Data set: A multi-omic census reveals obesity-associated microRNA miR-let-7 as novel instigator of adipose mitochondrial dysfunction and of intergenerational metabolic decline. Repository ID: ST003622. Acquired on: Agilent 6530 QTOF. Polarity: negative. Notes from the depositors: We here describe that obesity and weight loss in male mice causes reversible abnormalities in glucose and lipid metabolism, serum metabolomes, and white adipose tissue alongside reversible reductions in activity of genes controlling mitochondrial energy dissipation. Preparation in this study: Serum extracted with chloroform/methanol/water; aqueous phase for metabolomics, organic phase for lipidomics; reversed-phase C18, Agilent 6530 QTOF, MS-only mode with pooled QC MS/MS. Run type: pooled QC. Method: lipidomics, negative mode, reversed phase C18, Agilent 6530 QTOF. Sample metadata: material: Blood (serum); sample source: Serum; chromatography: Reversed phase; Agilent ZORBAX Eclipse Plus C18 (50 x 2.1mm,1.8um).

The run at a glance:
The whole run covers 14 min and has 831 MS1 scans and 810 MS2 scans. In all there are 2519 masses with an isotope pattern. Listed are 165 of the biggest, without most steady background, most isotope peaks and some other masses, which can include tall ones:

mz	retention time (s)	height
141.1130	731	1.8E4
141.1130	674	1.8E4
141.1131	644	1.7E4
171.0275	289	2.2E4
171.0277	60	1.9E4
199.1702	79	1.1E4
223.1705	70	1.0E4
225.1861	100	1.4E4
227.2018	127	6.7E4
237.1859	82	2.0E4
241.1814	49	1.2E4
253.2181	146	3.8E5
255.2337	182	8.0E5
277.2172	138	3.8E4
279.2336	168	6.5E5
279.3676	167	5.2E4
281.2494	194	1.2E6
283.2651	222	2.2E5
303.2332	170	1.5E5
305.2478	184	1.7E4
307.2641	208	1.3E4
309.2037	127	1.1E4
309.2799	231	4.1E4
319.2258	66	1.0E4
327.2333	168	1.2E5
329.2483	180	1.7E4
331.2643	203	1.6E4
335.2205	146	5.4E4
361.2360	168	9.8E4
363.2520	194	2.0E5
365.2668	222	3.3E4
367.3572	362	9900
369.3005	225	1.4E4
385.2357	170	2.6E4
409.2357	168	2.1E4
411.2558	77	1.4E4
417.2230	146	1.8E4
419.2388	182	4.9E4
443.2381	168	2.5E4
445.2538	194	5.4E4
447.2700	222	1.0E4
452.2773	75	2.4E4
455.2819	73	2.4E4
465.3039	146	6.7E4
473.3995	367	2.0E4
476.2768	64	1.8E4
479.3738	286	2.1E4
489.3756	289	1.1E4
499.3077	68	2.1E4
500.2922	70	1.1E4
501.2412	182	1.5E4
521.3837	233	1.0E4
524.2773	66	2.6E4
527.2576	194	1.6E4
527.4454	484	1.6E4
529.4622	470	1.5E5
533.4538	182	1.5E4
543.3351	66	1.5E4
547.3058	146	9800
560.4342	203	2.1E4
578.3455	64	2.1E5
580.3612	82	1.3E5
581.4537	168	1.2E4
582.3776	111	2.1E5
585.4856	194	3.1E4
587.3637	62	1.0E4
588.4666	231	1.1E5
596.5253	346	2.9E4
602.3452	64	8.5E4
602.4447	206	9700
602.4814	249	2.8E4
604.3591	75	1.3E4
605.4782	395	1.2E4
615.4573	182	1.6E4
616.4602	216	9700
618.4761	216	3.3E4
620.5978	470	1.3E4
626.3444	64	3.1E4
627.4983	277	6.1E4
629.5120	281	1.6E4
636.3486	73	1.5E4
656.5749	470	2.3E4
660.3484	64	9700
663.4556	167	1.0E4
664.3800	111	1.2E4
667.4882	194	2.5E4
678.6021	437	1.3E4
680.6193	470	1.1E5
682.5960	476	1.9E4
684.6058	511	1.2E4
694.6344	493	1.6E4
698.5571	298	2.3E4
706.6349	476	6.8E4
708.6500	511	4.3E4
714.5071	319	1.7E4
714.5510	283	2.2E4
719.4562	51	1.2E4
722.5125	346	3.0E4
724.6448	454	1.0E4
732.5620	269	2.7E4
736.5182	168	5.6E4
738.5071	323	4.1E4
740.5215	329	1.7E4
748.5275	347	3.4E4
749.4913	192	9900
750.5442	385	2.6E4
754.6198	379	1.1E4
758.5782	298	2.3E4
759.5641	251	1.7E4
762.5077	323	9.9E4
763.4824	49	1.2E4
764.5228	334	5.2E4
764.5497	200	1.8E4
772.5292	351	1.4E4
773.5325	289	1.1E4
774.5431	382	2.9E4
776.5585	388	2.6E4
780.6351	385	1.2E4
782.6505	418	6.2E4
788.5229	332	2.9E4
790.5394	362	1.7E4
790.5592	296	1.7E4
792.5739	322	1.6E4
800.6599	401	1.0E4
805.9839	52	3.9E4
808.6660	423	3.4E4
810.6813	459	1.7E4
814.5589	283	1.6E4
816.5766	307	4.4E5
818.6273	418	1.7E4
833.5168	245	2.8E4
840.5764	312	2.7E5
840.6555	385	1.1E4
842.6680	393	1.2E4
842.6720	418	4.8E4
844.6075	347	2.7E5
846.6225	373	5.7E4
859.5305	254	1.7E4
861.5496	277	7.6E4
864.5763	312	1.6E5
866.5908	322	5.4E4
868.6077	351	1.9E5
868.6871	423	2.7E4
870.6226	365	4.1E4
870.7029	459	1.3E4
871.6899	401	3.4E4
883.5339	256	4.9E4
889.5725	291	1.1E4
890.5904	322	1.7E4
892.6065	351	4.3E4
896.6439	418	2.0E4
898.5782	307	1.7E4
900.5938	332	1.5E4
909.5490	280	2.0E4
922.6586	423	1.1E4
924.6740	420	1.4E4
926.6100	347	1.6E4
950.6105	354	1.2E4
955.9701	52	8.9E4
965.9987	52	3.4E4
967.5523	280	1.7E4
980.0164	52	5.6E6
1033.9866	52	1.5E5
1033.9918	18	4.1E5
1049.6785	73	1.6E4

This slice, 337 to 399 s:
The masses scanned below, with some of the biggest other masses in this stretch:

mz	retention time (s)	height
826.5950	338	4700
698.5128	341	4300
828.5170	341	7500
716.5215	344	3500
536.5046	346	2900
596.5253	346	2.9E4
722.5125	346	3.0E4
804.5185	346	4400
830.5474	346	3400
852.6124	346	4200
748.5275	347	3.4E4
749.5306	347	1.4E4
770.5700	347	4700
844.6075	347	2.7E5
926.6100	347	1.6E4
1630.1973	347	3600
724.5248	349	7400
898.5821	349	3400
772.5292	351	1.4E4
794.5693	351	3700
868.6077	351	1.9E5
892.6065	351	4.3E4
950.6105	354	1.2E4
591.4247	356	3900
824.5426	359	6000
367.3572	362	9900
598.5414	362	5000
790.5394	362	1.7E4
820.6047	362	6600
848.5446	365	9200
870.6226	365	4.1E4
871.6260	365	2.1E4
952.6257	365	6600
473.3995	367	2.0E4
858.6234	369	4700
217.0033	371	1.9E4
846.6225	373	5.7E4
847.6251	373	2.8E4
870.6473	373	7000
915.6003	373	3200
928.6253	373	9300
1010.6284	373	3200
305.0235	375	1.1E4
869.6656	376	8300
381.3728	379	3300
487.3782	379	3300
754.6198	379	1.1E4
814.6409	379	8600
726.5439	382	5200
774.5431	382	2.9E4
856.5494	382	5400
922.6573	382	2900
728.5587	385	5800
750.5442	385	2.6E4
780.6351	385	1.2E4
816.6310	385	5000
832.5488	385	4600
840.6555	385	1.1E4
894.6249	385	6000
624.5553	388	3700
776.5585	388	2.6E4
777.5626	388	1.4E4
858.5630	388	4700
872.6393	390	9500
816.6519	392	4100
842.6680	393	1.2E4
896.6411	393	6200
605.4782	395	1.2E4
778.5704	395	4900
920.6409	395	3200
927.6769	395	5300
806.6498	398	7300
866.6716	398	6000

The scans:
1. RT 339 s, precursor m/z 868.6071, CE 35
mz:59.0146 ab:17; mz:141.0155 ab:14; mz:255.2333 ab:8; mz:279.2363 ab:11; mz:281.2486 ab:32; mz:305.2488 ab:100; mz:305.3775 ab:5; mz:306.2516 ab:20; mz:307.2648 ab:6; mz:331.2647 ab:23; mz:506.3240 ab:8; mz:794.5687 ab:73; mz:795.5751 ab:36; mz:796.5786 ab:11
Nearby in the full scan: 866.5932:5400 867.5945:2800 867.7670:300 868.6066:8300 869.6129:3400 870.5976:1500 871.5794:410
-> phosphatidylcholine; PC 18:1_20:3; C46H84NO8P; [M+CH3COO]-.

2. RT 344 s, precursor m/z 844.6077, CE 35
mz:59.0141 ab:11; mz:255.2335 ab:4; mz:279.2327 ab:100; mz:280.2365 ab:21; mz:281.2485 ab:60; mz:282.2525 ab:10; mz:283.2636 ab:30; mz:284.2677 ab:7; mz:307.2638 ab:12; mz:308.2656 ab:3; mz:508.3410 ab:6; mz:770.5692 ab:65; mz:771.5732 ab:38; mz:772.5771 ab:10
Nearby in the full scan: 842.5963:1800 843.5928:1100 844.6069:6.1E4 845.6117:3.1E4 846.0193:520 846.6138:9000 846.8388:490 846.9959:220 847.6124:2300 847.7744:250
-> Peaks explained: 770.5692 C43H81NO8P-, 281.2485 C18H33O2-, 279.2327 C18H31O2-. PC 36:2, C44H84NO8P, [M+CH3COO]-; phosphatidylcholine by its class-specific fragments.

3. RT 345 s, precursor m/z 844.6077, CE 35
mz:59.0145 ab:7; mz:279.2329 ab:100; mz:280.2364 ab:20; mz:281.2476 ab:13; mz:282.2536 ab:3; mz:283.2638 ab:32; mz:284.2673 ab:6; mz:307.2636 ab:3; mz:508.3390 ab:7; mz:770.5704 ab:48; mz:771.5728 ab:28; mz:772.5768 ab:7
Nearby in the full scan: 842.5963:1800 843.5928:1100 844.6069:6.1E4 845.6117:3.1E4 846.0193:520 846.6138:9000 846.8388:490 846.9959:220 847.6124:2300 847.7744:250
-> [M+CH3COO]- of PC 36:2, C44H84NO8P (rule-based lipid annotation). Only the total of carbons and double bonds is known.

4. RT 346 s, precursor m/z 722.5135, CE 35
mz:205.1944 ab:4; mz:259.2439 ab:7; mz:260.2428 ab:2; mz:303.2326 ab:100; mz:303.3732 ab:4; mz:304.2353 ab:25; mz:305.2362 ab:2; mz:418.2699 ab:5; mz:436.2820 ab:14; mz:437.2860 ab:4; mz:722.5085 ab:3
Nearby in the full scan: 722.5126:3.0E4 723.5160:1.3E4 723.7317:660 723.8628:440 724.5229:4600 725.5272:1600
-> Likely formula C41H74NO7P ([M-H]-, ion C41H73NO7P-). (p = 0.97)

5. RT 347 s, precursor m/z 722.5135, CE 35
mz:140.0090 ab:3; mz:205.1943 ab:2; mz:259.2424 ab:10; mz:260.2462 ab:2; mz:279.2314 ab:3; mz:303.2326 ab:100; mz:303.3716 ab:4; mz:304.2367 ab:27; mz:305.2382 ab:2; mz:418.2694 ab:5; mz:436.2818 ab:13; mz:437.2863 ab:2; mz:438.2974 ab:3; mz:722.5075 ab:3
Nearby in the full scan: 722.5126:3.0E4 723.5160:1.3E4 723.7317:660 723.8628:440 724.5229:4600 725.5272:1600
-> [M-H]- of PE O-36:5, C41H74NO7P; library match, given at the level the spectrum supports.

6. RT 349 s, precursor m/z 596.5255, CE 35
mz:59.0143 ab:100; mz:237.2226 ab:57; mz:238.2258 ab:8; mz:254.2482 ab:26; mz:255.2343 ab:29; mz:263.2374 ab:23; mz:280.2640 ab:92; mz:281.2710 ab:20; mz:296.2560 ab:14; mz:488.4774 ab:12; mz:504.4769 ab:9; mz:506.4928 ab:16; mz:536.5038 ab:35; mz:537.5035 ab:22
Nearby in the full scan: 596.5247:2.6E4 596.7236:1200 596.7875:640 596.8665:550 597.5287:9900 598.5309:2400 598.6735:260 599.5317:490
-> A weak lead: Cer 34:1;O2, C34H67NO3, [M+CH3COO]-. (p = 0.52)

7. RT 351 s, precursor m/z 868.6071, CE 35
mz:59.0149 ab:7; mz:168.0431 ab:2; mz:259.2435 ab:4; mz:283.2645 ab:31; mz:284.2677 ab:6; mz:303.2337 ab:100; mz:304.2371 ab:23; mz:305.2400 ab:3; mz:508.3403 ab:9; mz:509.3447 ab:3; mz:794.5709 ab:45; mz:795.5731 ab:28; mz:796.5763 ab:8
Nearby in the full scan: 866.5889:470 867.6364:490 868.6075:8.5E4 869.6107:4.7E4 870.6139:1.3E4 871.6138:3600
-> Lipid: PC 18:0_20:4 (C46H84NO8P, [M+CH3COO]-).

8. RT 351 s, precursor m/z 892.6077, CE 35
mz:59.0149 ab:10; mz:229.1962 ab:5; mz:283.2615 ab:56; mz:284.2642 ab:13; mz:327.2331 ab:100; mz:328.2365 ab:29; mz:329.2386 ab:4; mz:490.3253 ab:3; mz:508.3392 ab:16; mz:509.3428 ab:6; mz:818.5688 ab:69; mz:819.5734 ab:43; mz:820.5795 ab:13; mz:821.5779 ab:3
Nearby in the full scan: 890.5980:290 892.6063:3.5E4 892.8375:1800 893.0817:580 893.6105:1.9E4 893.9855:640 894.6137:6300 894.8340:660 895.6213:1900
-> Likely the lipid PC 40:6 (C48H84NO8P, [M+CH3COO]-). (p = 0.86)

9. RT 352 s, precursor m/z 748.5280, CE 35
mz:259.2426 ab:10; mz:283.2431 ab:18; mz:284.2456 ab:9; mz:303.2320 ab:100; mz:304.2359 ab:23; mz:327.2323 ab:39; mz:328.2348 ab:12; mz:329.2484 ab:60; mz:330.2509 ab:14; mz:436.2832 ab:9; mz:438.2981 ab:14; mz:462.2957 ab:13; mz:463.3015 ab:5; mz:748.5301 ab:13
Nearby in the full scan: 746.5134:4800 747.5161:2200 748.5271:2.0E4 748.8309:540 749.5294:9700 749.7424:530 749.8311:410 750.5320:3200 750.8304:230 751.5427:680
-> Likely formula C43H76NO7P ([M-H]-, ion C43H75NO7P-). (p = 0.86)

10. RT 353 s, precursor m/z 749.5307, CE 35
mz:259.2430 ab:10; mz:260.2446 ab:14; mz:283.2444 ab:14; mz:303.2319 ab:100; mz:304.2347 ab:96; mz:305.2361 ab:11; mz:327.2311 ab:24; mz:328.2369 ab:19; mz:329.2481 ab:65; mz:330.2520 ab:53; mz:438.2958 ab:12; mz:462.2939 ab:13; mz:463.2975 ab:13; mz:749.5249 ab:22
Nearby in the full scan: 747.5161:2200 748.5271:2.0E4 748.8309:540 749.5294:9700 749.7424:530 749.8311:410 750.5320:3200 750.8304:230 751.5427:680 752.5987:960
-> Likely the lipid PE O-38:6 (C43H76NO7P, [M-H]-). The selected precursor is its M+1 isotope peak. (p = 0.85)

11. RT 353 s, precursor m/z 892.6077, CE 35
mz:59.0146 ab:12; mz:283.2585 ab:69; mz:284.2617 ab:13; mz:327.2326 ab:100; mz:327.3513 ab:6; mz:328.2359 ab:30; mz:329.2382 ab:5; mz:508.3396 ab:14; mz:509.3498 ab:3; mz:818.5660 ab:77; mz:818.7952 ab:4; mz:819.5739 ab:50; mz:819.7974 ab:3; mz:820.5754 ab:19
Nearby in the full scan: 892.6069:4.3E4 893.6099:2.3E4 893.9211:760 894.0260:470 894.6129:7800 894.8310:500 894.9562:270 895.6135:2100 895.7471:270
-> Likely the lipid PC 40:6 (C48H84NO8P, [M+CH3COO]-).

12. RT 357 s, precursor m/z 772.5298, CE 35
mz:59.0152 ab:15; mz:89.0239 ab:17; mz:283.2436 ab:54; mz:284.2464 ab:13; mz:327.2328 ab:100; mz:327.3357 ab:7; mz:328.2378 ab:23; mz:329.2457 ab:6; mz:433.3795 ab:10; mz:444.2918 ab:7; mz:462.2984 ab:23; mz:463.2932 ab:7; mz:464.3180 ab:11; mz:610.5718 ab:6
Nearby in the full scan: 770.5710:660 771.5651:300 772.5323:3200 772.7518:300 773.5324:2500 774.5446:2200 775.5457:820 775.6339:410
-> Likely formula C45H76NO7P ([M-H]-, ion C45H75NO7P-). This spectrum alone may not be enough to confirm it. (p = 0.70)

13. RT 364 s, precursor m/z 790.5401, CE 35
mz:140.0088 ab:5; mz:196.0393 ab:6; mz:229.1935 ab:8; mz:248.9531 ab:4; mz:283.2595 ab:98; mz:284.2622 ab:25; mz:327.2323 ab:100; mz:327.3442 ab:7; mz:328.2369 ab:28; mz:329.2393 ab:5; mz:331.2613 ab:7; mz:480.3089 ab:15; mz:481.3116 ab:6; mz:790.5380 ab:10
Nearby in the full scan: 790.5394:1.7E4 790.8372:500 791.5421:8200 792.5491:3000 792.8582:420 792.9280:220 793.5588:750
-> Best ion formula, uncertain: C45H77NO8P-. This spectrum alone may not be enough to confirm it.

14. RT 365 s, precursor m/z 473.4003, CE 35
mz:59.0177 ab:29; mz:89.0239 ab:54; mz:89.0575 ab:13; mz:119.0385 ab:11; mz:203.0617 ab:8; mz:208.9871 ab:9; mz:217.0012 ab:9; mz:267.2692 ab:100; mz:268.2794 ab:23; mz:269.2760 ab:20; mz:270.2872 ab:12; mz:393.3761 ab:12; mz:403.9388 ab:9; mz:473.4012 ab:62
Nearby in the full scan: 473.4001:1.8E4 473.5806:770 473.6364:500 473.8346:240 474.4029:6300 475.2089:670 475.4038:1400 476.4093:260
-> Best ion formula, uncertain: C31H53O3-. (p = 0.89)

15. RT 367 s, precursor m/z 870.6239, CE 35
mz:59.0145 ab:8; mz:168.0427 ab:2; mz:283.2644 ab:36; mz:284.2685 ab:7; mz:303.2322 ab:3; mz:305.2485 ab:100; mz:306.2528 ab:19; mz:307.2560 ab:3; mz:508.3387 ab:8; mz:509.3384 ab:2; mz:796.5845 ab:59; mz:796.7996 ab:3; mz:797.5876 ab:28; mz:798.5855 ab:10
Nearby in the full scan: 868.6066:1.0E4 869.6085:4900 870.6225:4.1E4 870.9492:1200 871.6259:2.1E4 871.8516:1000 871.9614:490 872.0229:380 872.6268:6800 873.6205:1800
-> The fragments point to phosphatidylcholine: PC 18:0_20:3, C46H86NO8P, [M+CH3COO]-.

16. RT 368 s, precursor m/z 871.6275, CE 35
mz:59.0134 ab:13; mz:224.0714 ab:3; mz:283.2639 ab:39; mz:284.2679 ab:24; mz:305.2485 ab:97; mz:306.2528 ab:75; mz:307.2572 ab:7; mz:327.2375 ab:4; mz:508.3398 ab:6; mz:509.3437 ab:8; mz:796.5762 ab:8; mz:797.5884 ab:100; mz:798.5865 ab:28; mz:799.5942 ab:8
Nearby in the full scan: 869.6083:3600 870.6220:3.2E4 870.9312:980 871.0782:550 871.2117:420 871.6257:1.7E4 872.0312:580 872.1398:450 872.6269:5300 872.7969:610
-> Composition C48H89NO10P-; not identified further. The selected precursor is its M+1 isotope peak.

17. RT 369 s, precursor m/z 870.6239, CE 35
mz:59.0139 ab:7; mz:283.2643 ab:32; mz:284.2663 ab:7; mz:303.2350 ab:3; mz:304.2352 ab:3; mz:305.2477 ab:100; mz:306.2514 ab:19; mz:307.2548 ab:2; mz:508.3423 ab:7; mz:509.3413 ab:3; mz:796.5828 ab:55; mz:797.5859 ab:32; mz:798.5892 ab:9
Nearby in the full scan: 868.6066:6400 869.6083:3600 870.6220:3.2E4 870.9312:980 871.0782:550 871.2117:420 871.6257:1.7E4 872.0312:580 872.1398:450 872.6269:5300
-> phosphatidylcholine; PC 18:0_20:3; C46H86NO8P; [M+CH3COO]-.

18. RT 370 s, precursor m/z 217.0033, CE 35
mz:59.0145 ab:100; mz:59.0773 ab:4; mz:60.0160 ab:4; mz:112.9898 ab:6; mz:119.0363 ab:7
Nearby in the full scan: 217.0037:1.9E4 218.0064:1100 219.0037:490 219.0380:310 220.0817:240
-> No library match. Formula candidates: C5H5N4O4S-, score 0.25; C4H11O6P2-, score 0.19. Fragments with one fitting formula: 119.0363 C5H3N4-, 59.0145 C2H3O2-.

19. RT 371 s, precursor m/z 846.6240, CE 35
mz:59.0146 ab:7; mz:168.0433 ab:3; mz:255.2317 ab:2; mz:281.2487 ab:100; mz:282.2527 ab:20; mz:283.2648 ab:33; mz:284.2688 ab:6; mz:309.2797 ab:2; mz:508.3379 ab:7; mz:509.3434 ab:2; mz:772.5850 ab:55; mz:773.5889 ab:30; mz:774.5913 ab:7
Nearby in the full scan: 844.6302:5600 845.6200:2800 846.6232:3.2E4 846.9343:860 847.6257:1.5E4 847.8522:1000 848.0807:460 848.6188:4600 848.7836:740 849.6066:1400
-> The fragments point to phosphatidylcholine: PC 18:0_18:1, C44H86NO8P, [M+CH3COO]-.

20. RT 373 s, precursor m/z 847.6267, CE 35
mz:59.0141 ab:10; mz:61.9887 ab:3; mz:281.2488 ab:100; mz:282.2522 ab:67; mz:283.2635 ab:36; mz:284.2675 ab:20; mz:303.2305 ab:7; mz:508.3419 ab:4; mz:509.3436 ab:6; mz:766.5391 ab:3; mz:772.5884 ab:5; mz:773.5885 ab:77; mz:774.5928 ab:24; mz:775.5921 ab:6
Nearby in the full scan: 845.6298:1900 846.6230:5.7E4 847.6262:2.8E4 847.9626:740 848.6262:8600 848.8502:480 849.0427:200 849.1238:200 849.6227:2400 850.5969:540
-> Composition C46H89NO10P-; not identified further. The selected precursor is its M+1 isotope peak.

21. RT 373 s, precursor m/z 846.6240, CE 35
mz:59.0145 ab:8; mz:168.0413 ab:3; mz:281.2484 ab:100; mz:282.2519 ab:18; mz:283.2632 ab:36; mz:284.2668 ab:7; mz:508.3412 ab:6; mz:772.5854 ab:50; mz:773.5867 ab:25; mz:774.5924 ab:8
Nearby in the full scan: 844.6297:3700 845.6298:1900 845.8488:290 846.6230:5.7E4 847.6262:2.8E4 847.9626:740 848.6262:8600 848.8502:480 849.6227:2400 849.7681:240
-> PC 18:0_18:1, C44H86NO8P, [M+CH3COO]-; phosphatidylcholine by its class-specific fragments.

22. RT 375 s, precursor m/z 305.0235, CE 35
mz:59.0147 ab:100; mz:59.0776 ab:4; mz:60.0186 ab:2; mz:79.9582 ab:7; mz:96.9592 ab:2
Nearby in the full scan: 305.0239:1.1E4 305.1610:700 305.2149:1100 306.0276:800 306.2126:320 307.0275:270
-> Likely salt cluster ion: C8H12O8Na3-. (p = 0.97)

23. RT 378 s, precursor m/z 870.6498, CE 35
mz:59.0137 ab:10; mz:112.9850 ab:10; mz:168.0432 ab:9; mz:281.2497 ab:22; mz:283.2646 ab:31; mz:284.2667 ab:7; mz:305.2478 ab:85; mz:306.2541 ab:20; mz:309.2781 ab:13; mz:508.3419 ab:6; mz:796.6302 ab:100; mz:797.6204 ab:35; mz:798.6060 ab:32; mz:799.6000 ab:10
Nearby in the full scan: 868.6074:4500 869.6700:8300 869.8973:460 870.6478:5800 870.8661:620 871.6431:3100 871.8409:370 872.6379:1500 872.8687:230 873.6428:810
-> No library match. No formula scored well. Fragments with one fitting formula: 59.0137 C2H3O2-.

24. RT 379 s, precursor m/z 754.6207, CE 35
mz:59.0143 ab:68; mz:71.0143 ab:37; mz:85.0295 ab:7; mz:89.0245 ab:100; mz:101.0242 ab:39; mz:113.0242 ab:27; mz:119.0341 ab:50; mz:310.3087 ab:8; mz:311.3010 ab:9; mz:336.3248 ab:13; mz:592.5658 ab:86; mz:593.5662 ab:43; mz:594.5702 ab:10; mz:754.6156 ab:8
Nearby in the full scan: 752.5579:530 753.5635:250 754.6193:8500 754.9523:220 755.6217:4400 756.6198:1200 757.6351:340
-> Composition C44H84NO8-; not identified further. (p = 0.99)

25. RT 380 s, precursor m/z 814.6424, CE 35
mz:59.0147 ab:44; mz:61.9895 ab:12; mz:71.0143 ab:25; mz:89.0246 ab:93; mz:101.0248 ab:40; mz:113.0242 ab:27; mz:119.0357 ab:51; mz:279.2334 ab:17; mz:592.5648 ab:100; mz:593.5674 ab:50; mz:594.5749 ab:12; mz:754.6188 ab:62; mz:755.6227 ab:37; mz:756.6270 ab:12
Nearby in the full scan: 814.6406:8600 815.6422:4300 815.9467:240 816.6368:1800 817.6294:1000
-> Composition C46H88NO10-; not identified further. (p = 0.98)

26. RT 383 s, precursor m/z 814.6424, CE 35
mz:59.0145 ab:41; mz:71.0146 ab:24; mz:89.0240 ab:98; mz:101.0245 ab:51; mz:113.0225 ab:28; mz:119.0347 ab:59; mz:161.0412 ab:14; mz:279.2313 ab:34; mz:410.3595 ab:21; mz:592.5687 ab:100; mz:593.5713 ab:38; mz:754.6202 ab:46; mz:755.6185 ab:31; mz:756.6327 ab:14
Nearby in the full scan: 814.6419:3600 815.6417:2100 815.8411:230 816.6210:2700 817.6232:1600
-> Peaks explained: 592.5687 C38H74NO3-, 119.0347 C4H7O4-, 89.0240 C3H5O3-. Composition C46H88NO10-; not identified further. (p = 0.98)

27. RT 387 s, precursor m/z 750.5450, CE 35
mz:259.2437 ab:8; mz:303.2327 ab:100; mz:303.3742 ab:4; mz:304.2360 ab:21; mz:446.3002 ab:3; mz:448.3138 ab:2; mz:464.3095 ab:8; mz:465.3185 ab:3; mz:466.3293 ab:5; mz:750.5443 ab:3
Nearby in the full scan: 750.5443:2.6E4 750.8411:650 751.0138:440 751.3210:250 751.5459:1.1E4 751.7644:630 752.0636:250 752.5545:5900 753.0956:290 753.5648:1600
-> PE O-38:5, C43H78NO7P, [M-H]- (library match).

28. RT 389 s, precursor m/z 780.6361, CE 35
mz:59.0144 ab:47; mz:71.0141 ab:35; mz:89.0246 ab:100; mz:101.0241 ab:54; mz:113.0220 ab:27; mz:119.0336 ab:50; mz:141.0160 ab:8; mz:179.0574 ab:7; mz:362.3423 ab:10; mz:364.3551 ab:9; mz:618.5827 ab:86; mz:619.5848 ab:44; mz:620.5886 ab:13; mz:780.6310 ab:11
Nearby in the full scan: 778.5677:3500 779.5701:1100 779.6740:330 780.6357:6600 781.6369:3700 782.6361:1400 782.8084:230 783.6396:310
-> Likely formula C46H87NO8 ([M-H]-, ion C46H86NO8-). (p = 0.93)

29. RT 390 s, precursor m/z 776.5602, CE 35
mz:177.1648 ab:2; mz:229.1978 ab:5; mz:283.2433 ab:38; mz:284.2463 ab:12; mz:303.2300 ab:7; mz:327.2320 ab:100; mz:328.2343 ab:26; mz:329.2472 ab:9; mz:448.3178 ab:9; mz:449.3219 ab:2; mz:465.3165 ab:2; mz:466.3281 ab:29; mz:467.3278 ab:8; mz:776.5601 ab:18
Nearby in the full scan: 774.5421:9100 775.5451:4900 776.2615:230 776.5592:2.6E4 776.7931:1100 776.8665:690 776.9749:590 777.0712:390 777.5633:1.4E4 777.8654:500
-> [M-H]- of PE O-40:6, C45H80NO7P; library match, given at the level the spectrum supports.

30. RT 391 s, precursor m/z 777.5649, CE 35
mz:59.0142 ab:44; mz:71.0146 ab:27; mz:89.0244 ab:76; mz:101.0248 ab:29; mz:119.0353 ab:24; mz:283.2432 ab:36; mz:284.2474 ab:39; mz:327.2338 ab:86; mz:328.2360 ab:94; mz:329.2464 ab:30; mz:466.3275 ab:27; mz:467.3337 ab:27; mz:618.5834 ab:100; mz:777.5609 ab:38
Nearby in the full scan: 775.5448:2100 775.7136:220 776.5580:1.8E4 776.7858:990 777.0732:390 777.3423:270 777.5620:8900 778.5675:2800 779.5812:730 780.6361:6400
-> A weak lead: PE O-40:6, C45H80NO7P, [M-H]-. The selected precursor is its M+1 isotope peak. (p = 0.58)

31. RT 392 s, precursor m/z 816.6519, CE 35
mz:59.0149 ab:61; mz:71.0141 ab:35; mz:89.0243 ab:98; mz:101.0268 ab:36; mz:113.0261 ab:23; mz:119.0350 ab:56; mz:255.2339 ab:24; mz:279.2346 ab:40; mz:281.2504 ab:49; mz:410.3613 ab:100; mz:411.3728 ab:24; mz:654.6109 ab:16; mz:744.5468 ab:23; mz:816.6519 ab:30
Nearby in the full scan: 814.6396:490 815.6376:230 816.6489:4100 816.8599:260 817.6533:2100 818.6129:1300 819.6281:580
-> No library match. No formula scored well. Fragments with one fitting formula: 89.0243 C3H5O3-, 71.0141 C3H3O2-.

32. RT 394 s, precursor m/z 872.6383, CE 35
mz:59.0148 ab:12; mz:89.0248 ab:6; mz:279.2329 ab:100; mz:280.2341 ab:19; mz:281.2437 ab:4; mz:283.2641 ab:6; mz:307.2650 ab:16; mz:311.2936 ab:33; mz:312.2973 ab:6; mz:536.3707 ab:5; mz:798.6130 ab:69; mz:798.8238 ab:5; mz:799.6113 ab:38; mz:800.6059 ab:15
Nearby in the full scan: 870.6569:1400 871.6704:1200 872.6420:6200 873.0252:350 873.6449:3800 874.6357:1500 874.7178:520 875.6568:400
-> C46H88NO8P, [M+CH3COO]-: PC 18:2_20:0 or an isomer (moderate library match). Double-bond positions are not determined.

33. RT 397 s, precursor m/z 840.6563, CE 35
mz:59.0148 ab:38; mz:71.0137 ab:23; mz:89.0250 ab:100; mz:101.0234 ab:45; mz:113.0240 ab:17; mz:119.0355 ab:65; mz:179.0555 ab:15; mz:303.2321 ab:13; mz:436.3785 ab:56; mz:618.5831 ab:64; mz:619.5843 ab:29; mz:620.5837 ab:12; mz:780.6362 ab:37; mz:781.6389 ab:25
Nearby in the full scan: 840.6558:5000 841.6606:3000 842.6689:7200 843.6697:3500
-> Comes out with scan 28, and together they fit one molecule, C46H87NO8, as [M-H]- there and [M+CH3COO]- here. The ion is then C48H90NO10-.

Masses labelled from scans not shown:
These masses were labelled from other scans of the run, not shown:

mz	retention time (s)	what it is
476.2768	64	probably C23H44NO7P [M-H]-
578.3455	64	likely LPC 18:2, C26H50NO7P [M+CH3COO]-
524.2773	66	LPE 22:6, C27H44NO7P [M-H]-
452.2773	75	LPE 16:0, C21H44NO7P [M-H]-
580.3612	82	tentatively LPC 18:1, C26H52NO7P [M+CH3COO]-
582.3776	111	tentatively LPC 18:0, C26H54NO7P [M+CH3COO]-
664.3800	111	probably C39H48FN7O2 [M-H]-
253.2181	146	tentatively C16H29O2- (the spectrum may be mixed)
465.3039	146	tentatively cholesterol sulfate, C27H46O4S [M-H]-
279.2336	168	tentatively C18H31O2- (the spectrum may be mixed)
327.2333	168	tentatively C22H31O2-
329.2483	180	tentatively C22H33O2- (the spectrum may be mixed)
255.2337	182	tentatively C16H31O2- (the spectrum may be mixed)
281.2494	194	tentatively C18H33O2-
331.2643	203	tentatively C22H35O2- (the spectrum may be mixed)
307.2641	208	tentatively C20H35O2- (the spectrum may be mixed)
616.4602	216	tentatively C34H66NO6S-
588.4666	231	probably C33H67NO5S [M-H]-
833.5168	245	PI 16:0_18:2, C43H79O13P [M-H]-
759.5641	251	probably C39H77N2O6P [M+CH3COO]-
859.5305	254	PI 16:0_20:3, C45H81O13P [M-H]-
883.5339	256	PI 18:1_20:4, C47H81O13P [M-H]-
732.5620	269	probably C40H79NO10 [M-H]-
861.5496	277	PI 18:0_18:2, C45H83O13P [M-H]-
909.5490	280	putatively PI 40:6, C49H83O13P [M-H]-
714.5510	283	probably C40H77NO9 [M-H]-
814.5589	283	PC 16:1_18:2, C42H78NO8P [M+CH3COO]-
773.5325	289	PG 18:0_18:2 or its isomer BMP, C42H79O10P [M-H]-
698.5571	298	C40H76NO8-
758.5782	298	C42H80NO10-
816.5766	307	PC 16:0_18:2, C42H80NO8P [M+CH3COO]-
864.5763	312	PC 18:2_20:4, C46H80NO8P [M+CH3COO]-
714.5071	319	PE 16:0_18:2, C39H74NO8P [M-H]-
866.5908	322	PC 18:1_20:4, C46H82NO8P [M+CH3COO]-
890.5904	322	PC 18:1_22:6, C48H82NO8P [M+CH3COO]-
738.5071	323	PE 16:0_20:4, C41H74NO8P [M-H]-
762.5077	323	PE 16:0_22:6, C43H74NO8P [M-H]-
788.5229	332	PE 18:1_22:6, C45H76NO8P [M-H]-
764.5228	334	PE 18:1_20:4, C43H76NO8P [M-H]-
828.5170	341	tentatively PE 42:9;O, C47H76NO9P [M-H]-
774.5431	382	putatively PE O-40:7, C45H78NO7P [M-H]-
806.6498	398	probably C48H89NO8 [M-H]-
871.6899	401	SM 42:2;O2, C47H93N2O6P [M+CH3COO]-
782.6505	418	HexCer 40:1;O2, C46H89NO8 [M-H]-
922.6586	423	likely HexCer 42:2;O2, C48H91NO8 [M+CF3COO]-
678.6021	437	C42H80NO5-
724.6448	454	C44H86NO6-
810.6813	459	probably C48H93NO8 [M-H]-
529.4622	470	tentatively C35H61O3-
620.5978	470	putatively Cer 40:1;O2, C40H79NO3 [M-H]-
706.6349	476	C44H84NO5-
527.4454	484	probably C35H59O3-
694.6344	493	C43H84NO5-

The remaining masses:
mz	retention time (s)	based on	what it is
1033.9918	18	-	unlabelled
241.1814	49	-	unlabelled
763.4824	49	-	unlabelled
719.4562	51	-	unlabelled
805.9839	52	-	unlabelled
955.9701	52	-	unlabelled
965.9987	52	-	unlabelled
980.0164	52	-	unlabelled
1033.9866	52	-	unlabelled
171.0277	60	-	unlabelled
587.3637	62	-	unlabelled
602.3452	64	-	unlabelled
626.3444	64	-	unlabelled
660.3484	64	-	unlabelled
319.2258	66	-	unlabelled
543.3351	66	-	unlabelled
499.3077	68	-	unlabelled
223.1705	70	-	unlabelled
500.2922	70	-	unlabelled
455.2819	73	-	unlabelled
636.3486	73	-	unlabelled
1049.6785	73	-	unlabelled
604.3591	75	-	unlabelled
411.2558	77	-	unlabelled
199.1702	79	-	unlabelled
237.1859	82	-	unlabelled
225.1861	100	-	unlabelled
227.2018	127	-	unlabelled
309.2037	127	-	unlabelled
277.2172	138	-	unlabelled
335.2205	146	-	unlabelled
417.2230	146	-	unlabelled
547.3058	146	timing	probably [M-H+CH3COONa]- of the molecule that gives 465.3039 (tentatively cholesterol sulfate)
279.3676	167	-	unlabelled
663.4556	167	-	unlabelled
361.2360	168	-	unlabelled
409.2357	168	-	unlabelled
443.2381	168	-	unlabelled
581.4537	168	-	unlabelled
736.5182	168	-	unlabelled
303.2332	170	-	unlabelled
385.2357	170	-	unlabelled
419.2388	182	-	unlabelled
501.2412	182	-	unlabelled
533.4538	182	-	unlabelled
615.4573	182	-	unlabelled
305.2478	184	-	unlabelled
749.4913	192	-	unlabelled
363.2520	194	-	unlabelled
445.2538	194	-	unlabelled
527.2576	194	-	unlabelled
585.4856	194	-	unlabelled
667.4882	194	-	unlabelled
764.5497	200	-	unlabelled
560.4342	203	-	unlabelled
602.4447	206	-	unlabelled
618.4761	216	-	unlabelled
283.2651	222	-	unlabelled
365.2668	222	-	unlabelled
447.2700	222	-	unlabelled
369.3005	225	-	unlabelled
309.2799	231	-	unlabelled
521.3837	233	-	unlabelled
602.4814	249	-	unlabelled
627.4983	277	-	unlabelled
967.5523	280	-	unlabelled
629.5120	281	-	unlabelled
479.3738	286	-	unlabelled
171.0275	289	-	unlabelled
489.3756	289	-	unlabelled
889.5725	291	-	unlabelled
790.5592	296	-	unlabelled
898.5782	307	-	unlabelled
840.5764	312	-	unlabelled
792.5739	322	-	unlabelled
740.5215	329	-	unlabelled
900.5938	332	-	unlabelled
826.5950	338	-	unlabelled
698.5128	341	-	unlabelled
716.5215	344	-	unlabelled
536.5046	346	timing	probably [M-H]- of the molecule that gives 596.5253 (tentatively Cer 34:1;O2)
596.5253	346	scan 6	tentatively Cer 34:1;O2, C34H67NO3 [M+CH3COO]-
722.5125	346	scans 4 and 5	putatively PE O-36:5, C41H74NO7P [M-H]-
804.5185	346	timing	probably [M-H+CH3COONa]- of the molecule that gives 722.5125 (putatively PE O-36:5)
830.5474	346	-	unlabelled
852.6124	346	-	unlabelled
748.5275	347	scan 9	probably C43H76NO7P [M-H]-
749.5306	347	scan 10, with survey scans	probably an isotope peak of 748.5275
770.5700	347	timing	probably an in-source fragment of the molecule that gives 844.6075 (PC 36:2)
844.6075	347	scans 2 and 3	PC 36:2, C44H84NO8P [M+CH3COO]-
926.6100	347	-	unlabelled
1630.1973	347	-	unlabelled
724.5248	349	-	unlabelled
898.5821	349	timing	probably [M+CF3COO]- of the molecule that gives 844.6075 (PC 36:2)
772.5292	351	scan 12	probably C45H76NO7P [M-H]-
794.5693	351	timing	probably an in-source fragment of the molecule that gives 868.6077 (PC 18:1_20:3)
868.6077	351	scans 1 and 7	PC 18:1_20:3, C46H84NO8P [M+CH3COO]-
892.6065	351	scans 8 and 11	likely PC 40:6, C48H84NO8P [M+CH3COO]-
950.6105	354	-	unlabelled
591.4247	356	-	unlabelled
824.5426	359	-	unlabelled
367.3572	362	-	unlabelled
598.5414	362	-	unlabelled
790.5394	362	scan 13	tentatively C45H77NO8P-
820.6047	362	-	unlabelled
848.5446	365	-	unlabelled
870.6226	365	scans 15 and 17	PC 18:0_20:3, C46H86NO8P [M+CH3COO]-
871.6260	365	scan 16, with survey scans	probably an isotope peak of 870.6226
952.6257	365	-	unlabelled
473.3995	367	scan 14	tentatively C31H53O3-
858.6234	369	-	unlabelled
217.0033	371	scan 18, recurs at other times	unlabelled (perhaps background, or a peak's tail)
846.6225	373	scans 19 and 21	PC 18:0_18:1, C44H86NO8P [M+CH3COO]-
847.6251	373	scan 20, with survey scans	probably an isotope peak of 846.6225
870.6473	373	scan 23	unlabelled
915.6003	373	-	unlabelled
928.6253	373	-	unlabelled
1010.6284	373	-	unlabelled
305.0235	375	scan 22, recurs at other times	probably a salt cluster ion (perhaps background, or a peak's tail)
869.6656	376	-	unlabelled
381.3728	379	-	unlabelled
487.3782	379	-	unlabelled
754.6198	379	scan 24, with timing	C44H84NO8-, probably an in-source fragment of the molecule that gives 814.6409 (C46H88NO10-)
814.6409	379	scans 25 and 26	C46H88NO10-
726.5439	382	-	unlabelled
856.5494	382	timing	probably [M-H+CH3COONa]- of the molecule that gives 774.5431 (putatively PE O-40:7)
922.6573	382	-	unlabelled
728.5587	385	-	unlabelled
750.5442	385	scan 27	putatively PE O-38:5, C43H78NO7P [M-H]-
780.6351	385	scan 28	probably C46H87NO8 [M-H]-
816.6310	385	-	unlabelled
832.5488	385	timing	probably [M-H+CH3COONa]- of the molecule that gives 750.5442 (putatively PE O-38:5)
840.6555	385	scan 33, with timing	probably [M+CH3COO]- of the molecule that gives 780.6351 (C46H87NO8)
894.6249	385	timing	probably [M+CF3COO]- of the molecule that gives 780.6351 (C46H87NO8)
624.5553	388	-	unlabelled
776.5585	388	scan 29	putatively PE O-40:6, C45H80NO7P [M-H]-
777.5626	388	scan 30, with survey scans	probably an isotope peak of 776.5585
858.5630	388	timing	probably [M-H+CH3COONa]- of the molecule that gives 776.5585 (putatively PE O-40:6)
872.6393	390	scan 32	tentatively PC 18:2_20:0 or an isomer, C46H88NO8P [M+CH3COO]-
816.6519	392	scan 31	unlabelled
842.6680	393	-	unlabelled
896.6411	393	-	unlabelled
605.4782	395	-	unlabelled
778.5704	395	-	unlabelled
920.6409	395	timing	probably [M+CF3COO]- of the molecule that gives 806.6498 (C48H89NO8)
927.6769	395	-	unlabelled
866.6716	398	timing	probably [M+CH3COO]- of the molecule that gives 806.6498 (C48H89NO8)
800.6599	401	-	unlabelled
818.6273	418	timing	probably [M+Cl]- of the molecule that gives 782.6505 (HexCer 40:1;O2)
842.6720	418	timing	probably [M+CH3COO]- of the molecule that gives 782.6505 (HexCer 40:1;O2)
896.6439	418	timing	probably [M+CF3COO]- of the molecule that gives 782.6505 (HexCer 40:1;O2)
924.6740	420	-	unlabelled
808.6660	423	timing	probably [M-H]- of the molecule that gives 922.6586 (likely HexCer 42:2;O2)
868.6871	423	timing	probably [M+CH3COO]- of the molecule that gives 922.6586 (likely HexCer 42:2;O2)
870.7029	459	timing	probably [M+CH3COO]- of the molecule that gives 810.6813 (C48H93NO8)
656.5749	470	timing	probably [M+Cl]- of the molecule that gives 620.5978 (putatively Cer 40:1;O2)
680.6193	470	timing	probably [M+CH3COO]- of the molecule that gives 620.5978 (putatively Cer 40:1;O2)
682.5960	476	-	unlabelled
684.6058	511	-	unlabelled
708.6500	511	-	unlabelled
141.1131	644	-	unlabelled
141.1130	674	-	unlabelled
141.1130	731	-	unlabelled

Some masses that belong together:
- At 146 s, 2 masses probably come from one molecule, tentatively cholesterol sulfate (C27H46O4S): 465.3039 [M-H]- and 547.3058 [M-H+CH3COONa]-.
- At 346 s, 2 masses probably come from one molecule, putatively PE O-36:5 (C41H74NO7P): 722.5125 [M-H]- and 804.5185 [M-H+CH3COONa]-.
- At 346 s, 2 masses probably come from one molecule, tentatively Cer 34:1;O2 (C34H67NO3): 596.5253 [M+CH3COO]- and 536.5046 [M-H]-.
- At 347 s, 3 masses probably come from one molecule, PC 36:2 (C44H84NO8P): 844.6075 [M+CH3COO]-, 898.5821 [M+CF3COO]- and 770.5700 fragment.
- At 351 s, 2 masses probably come from one molecule, PC 18:1_20:3 (C46H84NO8P): 868.6077 [M+CH3COO]- and 794.5693 fragment.
- At 382 s, 2 masses probably come from one molecule, putatively PE O-40:7 (C45H78NO7P): 774.5431 [M-H]- and 856.5494 [M-H+CH3COONa]-.
- At 385 s, 2 masses probably come from one molecule, putatively PE O-38:5 (C43H78NO7P): 750.5442 [M-H]- and 832.5488 [M-H+CH3COONa]-.
- At 385 s, 3 masses probably come from one molecule, C46H87NO8: 780.6351 [M-H]-, 840.6555 [M+CH3COO]- and 894.6249 [M+CF3COO]-.
- At 388 s, 2 masses probably come from one molecule, putatively PE O-40:6 (C45H80NO7P): 776.5585 [M-H]- and 858.5630 [M-H+CH3COONa]-.
- At 398 s, 3 masses probably come from one molecule, C48H89NO8: 806.6498 [M-H]-, 866.6716 [M+CH3COO]- and 920.6409 [M+CF3COO]-.
- At 418 s, 4 masses probably come from one molecule, HexCer 40:1;O2 (C46H89NO8): 782.6505 [M-H]-, 842.6720 [M+CH3COO]-, 818.6273 [M+Cl]- and 896.6439 [M+CF3COO]-.
- At 423 s, 3 masses probably come from one molecule, likely HexCer 42:2;O2 (C48H91NO8): 922.6586 [M+CF3COO]-, 808.6660 [M-H]- and 868.6871 [M+CH3COO]-.
- At 459 s, 2 masses probably come from one molecule, C48H93NO8: 810.6813 [M-H]- and 870.7029 [M+CH3COO]-.
- At 470 s, 3 masses probably come from one molecule, putatively Cer 40:1;O2 (C40H79NO3): 620.5978 [M-H]-, 680.6193 [M+CH3COO]- and 656.5749 [M+Cl]-.